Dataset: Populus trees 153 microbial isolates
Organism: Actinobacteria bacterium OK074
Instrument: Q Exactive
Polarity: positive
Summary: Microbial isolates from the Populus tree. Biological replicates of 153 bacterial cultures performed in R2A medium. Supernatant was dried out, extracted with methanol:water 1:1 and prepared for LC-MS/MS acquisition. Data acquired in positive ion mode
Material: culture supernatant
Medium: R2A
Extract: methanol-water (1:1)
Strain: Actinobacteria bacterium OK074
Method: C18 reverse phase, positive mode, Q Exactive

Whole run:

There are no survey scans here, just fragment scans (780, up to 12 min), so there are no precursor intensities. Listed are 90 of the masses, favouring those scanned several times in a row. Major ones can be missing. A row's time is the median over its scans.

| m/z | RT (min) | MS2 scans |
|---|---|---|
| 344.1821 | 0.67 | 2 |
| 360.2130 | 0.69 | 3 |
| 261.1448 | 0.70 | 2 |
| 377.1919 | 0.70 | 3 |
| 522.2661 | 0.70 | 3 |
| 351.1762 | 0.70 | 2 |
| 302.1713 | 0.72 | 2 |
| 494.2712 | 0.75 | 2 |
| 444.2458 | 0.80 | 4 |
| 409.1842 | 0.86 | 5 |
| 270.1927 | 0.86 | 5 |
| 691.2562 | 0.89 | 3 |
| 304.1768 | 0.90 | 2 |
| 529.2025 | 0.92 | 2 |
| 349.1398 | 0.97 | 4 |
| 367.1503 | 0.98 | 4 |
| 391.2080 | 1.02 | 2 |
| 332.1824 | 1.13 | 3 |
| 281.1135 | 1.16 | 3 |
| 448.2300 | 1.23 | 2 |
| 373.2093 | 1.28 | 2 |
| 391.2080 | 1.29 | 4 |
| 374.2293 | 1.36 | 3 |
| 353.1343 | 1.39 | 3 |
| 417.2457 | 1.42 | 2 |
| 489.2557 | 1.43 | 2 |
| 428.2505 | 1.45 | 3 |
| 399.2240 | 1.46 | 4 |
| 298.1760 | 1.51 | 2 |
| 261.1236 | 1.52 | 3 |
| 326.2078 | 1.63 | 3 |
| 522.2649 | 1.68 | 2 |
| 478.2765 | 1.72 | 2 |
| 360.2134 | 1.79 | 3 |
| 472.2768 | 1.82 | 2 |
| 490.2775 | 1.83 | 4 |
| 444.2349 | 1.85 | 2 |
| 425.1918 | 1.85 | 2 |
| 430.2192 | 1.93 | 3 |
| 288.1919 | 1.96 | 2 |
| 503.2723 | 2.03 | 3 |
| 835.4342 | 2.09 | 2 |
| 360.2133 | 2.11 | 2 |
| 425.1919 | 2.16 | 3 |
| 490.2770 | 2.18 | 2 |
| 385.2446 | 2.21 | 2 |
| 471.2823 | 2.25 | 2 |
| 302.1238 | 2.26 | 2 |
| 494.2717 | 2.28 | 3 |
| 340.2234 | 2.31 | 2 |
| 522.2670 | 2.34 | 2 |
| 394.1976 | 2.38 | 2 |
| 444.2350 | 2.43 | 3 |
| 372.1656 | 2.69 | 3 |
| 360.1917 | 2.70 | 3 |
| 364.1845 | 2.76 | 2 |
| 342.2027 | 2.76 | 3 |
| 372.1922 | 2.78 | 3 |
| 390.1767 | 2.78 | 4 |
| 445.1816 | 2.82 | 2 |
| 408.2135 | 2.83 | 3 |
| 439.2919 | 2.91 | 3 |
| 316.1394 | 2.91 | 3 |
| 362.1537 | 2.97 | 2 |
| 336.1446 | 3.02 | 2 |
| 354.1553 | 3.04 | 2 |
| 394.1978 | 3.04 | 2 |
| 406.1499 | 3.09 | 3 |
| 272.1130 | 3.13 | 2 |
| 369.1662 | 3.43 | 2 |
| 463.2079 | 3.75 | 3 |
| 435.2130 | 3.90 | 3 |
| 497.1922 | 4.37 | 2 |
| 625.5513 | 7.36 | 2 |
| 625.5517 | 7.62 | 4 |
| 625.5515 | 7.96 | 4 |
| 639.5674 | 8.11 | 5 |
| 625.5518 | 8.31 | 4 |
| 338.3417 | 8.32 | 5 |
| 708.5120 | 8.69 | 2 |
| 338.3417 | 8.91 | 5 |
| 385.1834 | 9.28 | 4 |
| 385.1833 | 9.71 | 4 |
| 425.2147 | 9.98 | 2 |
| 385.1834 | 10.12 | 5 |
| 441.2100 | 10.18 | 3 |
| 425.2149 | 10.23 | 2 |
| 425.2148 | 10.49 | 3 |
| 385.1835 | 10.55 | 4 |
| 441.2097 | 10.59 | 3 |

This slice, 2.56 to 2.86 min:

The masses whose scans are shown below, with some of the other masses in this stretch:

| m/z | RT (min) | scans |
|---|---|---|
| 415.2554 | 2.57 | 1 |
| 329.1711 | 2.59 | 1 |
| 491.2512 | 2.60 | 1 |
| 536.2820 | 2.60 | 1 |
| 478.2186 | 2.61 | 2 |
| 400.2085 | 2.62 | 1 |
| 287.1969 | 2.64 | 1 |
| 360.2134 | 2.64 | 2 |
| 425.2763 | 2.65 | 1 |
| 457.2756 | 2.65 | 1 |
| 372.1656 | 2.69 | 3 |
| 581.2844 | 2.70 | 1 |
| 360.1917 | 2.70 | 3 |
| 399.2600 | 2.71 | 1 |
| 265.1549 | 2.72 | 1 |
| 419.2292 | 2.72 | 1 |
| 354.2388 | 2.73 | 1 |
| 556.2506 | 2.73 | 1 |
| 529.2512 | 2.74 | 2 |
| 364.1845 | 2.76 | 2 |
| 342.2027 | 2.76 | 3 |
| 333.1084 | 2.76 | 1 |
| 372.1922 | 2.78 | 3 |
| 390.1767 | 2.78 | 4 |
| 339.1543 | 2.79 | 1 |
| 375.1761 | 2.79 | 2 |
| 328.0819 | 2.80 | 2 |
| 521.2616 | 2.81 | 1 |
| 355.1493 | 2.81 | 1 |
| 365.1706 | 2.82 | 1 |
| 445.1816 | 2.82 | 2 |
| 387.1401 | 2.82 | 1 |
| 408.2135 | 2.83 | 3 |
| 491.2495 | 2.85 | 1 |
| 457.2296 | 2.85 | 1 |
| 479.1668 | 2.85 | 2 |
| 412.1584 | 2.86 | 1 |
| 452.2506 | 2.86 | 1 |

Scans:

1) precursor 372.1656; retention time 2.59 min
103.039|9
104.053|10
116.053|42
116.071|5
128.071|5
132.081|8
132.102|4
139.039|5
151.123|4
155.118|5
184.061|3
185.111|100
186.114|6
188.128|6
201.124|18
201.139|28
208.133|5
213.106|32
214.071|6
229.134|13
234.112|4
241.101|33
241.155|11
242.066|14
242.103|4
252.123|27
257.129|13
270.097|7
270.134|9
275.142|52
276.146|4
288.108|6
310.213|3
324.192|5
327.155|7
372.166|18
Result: Ion formula C17H26NO8+; adduct and structure open. This scan alone may not settle the call. Much of the strong signal is not assigned to this ion.

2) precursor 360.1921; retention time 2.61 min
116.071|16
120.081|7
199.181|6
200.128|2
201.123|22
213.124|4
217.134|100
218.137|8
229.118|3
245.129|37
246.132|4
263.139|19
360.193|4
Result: Likely Pro-Phe-Pro, O=C(NC(Cc1ccccc1)C(=O)N1CCCC1C(=O)O)C1CCCN1 or a close isomer (C19H25N3O4, [M+H]+). Class: Polypeptides.
Peaks: m/z 116.071 C5H10NO2+; m/z 201.123 C9H17N2O3+; m/z 217.134 C13H17N2O+; m/z 245.129 C14H17N2O2+; m/z 263.139 C14H19N2O3+; m/z 360.193 precursor

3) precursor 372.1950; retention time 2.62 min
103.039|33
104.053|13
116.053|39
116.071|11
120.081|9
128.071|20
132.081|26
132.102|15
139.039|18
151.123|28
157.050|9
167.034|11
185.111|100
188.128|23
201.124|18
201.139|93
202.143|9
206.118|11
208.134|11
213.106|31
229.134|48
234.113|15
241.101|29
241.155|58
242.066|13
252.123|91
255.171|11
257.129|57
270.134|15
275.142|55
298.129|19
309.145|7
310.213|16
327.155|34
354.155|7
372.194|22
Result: C17H30N3O4S+; most likely C17H29N3O4S as [M+H]+. No structure assigned. This scan alone may not settle the call.
Peaks: m/z 103.039 C4H7O3+; m/z 104.053 C4H10NS+; m/z 116.053 C5H10NS+; m/z 116.071 C5H10NO2+; m/z 128.071 C6H10NO2+; m/z 132.081 C9H10N+; m/z 132.102 C6H14NO2+; m/z 139.039 C7H7O3+; m/z 151.123 C9H15N2+; m/z 157.050 C7H9O4+; m/z 167.034 C8H7O4+; m/z 185.111 C9H17N2S+; m/z 188.128 C9H18NO3+; m/z 201.124 C9H17N2O3+; m/z 201.139 C13H17N2+; m/z 206.118 C12H16NO2+; m/z 208.134 C12H18NO2+; m/z 213.106 C10H17N2OS+; m/z 229.134 C14H17N2O+; m/z 234.113 C13H16NO3+; m/z 241.101 C11H17N2O2S+; m/z 241.155 C12H21N2O3+; m/z 252.123 C13H18NO4+; m/z 255.171 C13H23N2O3+; m/z 257.129 C15H17N2O2+; m/z 275.142 C12H23N2O3S+; m/z 310.213 C16H28N3O3+; m/z 372.194 precursor

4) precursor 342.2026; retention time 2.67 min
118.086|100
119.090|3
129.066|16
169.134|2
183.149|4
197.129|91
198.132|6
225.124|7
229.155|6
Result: Ion formula probably C16H28N3O5+.
Peaks: m/z 118.086 C5H12NO2+; m/z 129.066 C5H9N2O2+; m/z 183.149 C10H19N2O+; m/z 197.129 C10H17N2O2+; m/z 225.124 C11H17N2O3+; m/z 229.155 C11H21N2O3+

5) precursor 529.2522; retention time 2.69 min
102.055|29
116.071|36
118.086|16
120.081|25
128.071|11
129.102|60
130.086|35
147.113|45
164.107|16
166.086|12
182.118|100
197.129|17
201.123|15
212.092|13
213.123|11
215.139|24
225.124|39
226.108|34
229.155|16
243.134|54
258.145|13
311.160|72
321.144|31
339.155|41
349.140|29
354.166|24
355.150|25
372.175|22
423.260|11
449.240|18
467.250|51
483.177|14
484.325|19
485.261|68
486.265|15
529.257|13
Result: Small ions: 164.107 C10H14NO+, 147.113 C6H15N2O2+, 130.086 C6H12NO2+, 128.071 C6H10NO2+, 118.086 C5H12NO2+, 116.071 C5H10NO2+, 102.055 C4H8NO2+.

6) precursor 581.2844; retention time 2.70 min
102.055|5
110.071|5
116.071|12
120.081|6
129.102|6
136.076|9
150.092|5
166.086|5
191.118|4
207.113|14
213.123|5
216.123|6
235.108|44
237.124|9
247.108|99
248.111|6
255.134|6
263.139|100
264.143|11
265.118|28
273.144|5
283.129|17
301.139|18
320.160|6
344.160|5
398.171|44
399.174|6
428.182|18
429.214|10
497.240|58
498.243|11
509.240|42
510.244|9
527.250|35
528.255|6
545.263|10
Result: Precursor loses 2 H2O to 545.263. Small ions: 166.086 C9H12NO2+, 150.092 C9H12NO+, 136.076 C8H10NO+, 116.071 C5H10NO2+, 110.071 C5H8N3+.

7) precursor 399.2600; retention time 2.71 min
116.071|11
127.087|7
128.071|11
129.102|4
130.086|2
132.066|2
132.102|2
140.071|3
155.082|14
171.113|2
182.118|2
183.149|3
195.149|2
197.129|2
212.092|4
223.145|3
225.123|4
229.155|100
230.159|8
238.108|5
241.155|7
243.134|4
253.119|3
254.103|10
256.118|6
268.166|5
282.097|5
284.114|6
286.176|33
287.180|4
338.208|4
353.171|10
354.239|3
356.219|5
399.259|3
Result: C19H35N4O5+; most likely C19H34N4O5 as [M+H]+. No structure assigned. Class: Polypeptides.
Peaks: m/z 116.071 C5H10NO2+; m/z 127.087 C6H11N2O+; m/z 128.071 C6H10NO2+; m/z 155.082 C7H11N2O2+; m/z 229.155 C11H21N2O3+; m/z 238.108 C12H16NO4+; m/z 241.155 C12H21N2O3+; m/z 254.103 C12H16NO5+; m/z 256.118 C12H18NO5+; m/z 268.166 C13H22N3O3+; m/z 286.176 C13H24N3O4+; m/z 356.219 C17H30N3O5+; m/z 399.259 precursor

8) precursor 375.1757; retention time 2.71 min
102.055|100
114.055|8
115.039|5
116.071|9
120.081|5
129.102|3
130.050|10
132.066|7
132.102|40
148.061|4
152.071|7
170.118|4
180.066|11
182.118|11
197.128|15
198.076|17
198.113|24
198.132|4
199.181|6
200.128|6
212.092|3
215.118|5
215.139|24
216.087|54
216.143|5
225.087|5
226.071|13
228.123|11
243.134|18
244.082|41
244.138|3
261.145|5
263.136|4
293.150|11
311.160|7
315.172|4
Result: C16H27N2O8+; most likely C16H26N2O8 as [M+H]+. No structure assigned. Class: Carboxylic acids and derivatives.
Peaks: m/z 102.055 C4H8NO2+; m/z 114.055 C5H8NO2+; m/z 115.039 C5H7O3+; m/z 116.071 C5H10NO2+; m/z 130.050 C5H8NO3+; m/z 132.066 C5H10NO3+; m/z 132.102 C6H14NO2+; m/z 152.071 C8H10NO2+; m/z 180.066 C9H10NO3+; m/z 182.118 C10H16NO2+; m/z 197.128 C10H17N2O2+; m/z 198.076 C9H12NO4+; m/z 198.113 C10H16NO3+; m/z 199.181 C11H23N2O+; m/z 200.128 C10H18NO3+; m/z 215.118 C13H15N2O+; m/z 215.139 C10H19N2O3+; m/z 216.087 C9H14NO5+; m/z 225.087 C10H13N2O4+; m/z 226.071 C10H12NO5+; m/z 228.123 C11H18NO4+; m/z 243.134 C11H19N2O4+; m/z 244.082 C10H14NO6+; m/z 261.145 C11H21N2O5+; m/z 293.150 C15H21N2O4+; m/z 311.160 C15H23N2O5+

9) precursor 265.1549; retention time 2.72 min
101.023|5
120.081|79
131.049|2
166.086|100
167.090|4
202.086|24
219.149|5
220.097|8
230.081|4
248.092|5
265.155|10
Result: Ion formula C14H21N2O3+; adduct and structure open. May be an in-source fragment.
Peaks: m/z 101.023 C4H5O3+; m/z 166.086 C9H12NO2+; m/z 202.086 C12H12NO2+; m/z 219.149 C13H19N2O+; m/z 220.097 C12H14NO3+; m/z 265.155 precursor

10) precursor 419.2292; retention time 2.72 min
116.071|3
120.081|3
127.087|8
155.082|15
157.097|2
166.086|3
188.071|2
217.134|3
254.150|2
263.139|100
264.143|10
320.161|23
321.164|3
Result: C21H31N4O5+; most likely C21H30N4O5 as [M+H]+. No structure assigned.
Ranked candidates for C21H30N4O5 [M+H]+: CC(C)C(N)C(=O)NCC(=O)N1CCCC1C(=O)NC(Cc1ccccc1)C(=O)O (in silico): 0.22; none of these: 0.78
Peaks: m/z 127.087 C6H11N2O+; m/z 155.082 C7H11N2O2+; m/z 263.139 C14H19N2O3+; m/z 320.161 C16H22N3O4+

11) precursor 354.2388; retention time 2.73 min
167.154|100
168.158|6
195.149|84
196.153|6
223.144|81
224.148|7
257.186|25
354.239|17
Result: C18H32N3O4+; most likely C18H31N3O4 as [M+H]+. No structure assigned.
Peaks: m/z 167.154 C10H19N2+; m/z 195.149 C11H19N2O+; m/z 223.144 C12H19N2O2+; m/z 257.186 C13H25N2O3+; m/z 354.239 precursor

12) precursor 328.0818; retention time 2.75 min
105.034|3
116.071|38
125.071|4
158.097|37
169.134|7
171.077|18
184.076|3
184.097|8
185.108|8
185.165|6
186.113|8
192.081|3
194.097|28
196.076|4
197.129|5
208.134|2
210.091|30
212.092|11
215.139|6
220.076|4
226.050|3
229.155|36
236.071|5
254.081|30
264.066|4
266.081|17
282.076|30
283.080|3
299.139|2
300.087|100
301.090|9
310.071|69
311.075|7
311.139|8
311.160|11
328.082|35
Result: C17H14NO6+; most likely C17H13NO6 as [M+H]+. No structure assigned.
Peaks: m/z 194.097 C14H12N+; m/z 196.076 C13H10NO+; m/z 210.091 C14H12NO+; m/z 220.076 C15H10NO+; m/z 236.071 C15H10NO2+; m/z 254.081 C15H12NO3+; m/z 266.081 C16H12NO3+; m/z 282.076 C16H12NO4+; m/z 300.087 C16H14NO5+; m/z 310.071 C17H12NO5+; m/z 328.082 precursor

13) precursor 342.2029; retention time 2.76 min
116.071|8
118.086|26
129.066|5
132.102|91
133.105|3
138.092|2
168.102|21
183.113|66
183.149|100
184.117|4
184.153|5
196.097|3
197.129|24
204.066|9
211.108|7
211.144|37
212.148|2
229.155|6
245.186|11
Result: C16H28N3O5+; most likely C16H27N3O5 as [M+H]+. No structure assigned.
Peaks: m/z 116.071 C5H10NO2+; m/z 118.086 C5H12NO2+; m/z 129.066 C5H9N2O2+; m/z 132.102 C6H14NO2+; m/z 168.102 C9H14NO2+; m/z 183.113 C9H15N2O2+; m/z 183.149 C10H19N2O+; m/z 197.129 C10H17N2O2+; m/z 211.108 C10H15N2O3+; m/z 211.144 C11H19N2O2+; m/z 229.155 C11H21N2O3+; m/z 245.186 C12H25N2O3+

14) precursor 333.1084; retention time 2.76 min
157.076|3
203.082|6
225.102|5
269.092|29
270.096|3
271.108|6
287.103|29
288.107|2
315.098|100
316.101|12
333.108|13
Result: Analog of Malonyltryptophan (O=C(O)CC(=O)NC(Cc1c[nH]c2ccccc12)C(=O)O); mass difference +42.0106, +C2H2O. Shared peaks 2, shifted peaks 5. So [M+H]+ of C16H16N2O6. The formula is firmer than the structure.
Peaks: m/z 269.092 C15H13N2O3+; m/z 271.108 C15H15N2O3+; m/z 287.103 C15H15N2O4+; m/z 315.098 C16H15N2O5+; m/z 333.108 precursor

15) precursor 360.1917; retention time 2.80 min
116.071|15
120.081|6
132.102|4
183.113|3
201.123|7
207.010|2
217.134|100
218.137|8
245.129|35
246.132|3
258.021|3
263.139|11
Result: Likely Pro-Phe-Pro, O=C(NC(Cc1ccccc1)C(=O)N1CCCC1C(=O)O)C1CCCN1 or a close isomer (C19H25N3O4, [M+H]+).
Peaks: m/z 116.071 C5H10NO2+; m/z 132.102 C6H14NO2+; m/z 201.123 C9H17N2O3+; m/z 217.134 C13H17N2O+; m/z 245.129 C14H17N2O2+; m/z 263.139 C14H19N2O3+

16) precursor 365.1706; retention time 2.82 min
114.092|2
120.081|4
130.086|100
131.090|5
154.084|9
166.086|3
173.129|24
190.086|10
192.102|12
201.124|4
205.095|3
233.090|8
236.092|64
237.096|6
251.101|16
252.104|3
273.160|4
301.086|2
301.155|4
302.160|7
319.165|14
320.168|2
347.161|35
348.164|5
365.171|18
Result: C18H25N2O6+; most likely C18H24N2O6 as [M+H]+. No structure assigned.
Peaks: m/z 130.086 C6H12NO2+; m/z 173.129 C8H17N2O2+; m/z 190.086 C11H12NO2+; m/z 192.102 C11H14NO2+; m/z 201.124 C9H17N2O3+; m/z 236.092 C12H14NO4+; m/z 319.165 C17H23N2O4+; m/z 347.161 C18H23N2O5+; m/z 365.171 precursor

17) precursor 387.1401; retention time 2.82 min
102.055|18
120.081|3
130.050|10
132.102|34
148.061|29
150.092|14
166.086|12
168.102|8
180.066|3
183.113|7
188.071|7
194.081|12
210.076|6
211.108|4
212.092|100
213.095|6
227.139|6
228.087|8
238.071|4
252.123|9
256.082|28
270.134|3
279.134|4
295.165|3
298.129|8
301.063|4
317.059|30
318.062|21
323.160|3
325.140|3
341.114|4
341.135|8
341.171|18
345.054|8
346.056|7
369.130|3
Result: C16H23N2O9+; most likely C16H22N2O9 as [M+H]+. No structure assigned.
Peaks: m/z 102.055 C4H8NO2+; m/z 130.050 C5H8NO3+; m/z 132.102 C6H14NO2+; m/z 148.061 C5H10NO4+; m/z 150.092 C9H12NO+; m/z 166.086 C9H12NO2+; m/z 168.102 C9H14NO2+; m/z 183.113 C9H15N2O2+; m/z 188.071 C11H10NO2+; m/z 194.081 C10H12NO3+; m/z 210.076 C10H12NO4+; m/z 212.092 C10H14NO4+; m/z 227.139 C11H19N2O3+; m/z 228.087 C10H14NO5+; m/z 252.123 C13H18NO4+; m/z 256.082 C11H14NO6+; m/z 279.134 C14H19N2O4+; m/z 298.129 C14H20NO6+; m/z 341.135 C15H21N2O7+

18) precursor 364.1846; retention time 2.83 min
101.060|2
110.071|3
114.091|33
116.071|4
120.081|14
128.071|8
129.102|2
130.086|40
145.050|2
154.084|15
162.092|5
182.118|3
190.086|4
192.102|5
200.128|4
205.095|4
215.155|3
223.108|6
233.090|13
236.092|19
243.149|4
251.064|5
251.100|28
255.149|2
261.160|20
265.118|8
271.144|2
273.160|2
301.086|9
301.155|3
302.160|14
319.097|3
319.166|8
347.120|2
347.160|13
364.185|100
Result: Comes out with scan 13, and the two masses fit one molecule, C16H27N3O5, as [M+H]+ there and [M+Na]+ here. So this ion is probably C16H27N3NaO5+.
Peaks: m/z 101.060 C5H9O2+; m/z 110.071 C5H8N3+; m/z 114.091 C6H12NO+; m/z 116.071 C5H10NO2+; m/z 128.071 C6H10NO2+; m/z 130.086 C6H12NO2+; m/z 145.050 C6H9O4+; m/z 154.084 C6H13NNaO2+; m/z 162.092 C10H12NO+; m/z 182.118 C10H16NO2+; m/z 190.086 C11H12NO2+; m/z 192.102 C11H14NO2+; m/z 200.128 C10H18NO3+; m/z 205.095 C9H14N2NaO2+; m/z 215.155 C14H19N2+; m/z 223.108 C11H15N2O3+; m/z 233.090 C10H14N2NaO3+; m/z 236.092 C12H14NO4+; m/z 243.149 C15H19N2O+; m/z 251.064 C9H12N2NaO5+; m/z 251.100 C10H16N2NaO4+; m/z 261.160 C15H21N2O2+; m/z 265.118 C13H17N2O4+; m/z 271.144 C16H19N2O2+; m/z 273.160 C16H21N2O2+; m/z 302.160 C15H23N2NaO3+•; m/z 364.185 precursor

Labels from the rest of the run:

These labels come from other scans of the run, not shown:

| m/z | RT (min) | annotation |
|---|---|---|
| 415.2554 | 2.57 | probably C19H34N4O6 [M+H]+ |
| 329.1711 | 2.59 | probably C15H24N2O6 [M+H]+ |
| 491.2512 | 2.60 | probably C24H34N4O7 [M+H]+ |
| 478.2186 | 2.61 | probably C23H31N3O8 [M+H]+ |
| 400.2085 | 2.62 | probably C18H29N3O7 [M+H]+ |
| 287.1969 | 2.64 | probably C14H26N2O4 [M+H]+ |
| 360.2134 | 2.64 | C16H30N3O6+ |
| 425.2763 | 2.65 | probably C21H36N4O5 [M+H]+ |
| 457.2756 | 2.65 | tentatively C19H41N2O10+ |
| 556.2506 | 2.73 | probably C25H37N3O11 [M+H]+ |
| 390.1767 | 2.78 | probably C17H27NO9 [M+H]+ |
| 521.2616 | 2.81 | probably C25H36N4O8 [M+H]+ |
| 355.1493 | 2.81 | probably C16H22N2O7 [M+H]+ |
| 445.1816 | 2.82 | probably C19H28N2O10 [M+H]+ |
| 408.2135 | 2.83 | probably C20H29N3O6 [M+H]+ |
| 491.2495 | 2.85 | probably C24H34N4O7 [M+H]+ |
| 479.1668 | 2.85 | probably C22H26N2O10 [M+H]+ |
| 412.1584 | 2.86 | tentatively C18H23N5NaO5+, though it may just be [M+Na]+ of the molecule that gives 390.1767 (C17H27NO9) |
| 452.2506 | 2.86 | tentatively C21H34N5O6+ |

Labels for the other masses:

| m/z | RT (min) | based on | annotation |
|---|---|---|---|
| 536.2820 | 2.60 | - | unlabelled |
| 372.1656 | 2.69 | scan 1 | probably C17H26NO8+ (the spectrum may be mixed) |
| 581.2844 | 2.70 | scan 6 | unlabelled |
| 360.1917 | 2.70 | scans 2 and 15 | likely Pro-Phe-Pro or an isomer, C19H25N3O4 [M+H]+ |
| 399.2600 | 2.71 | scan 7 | probably C19H34N4O5 [M+H]+ |
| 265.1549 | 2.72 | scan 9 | C14H21N2O3+ |
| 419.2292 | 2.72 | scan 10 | probably C21H30N4O5 [M+H]+ |
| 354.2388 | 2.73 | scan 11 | probably C18H31N3O4 [M+H]+ |
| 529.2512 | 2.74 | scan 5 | unlabelled |
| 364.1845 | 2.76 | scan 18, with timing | probably [M+Na]+ of the molecule that gives 342.2027 (C16H27N3O5) |
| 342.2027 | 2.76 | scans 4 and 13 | probably C16H27N3O5 [M+H]+ |
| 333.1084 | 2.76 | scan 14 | probably C16H16N2O6 [M+H]+ |
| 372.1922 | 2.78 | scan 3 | probably C17H29N3O4S [M+H]+ |
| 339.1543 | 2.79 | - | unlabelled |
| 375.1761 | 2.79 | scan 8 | probably C16H26N2O8 [M+H]+ |
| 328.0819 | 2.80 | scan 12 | probably C17H13NO6 [M+H]+ |
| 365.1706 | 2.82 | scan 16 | probably C18H24N2O6 [M+H]+ |
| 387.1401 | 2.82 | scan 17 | probably C16H22N2O9 [M+H]+ |
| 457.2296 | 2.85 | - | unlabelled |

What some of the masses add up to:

- At 2.76 min, 2 masses probably come from one molecule, C16H27N3O5: 342.2027 [M+H]+ and 364.1845 [M+Na]+.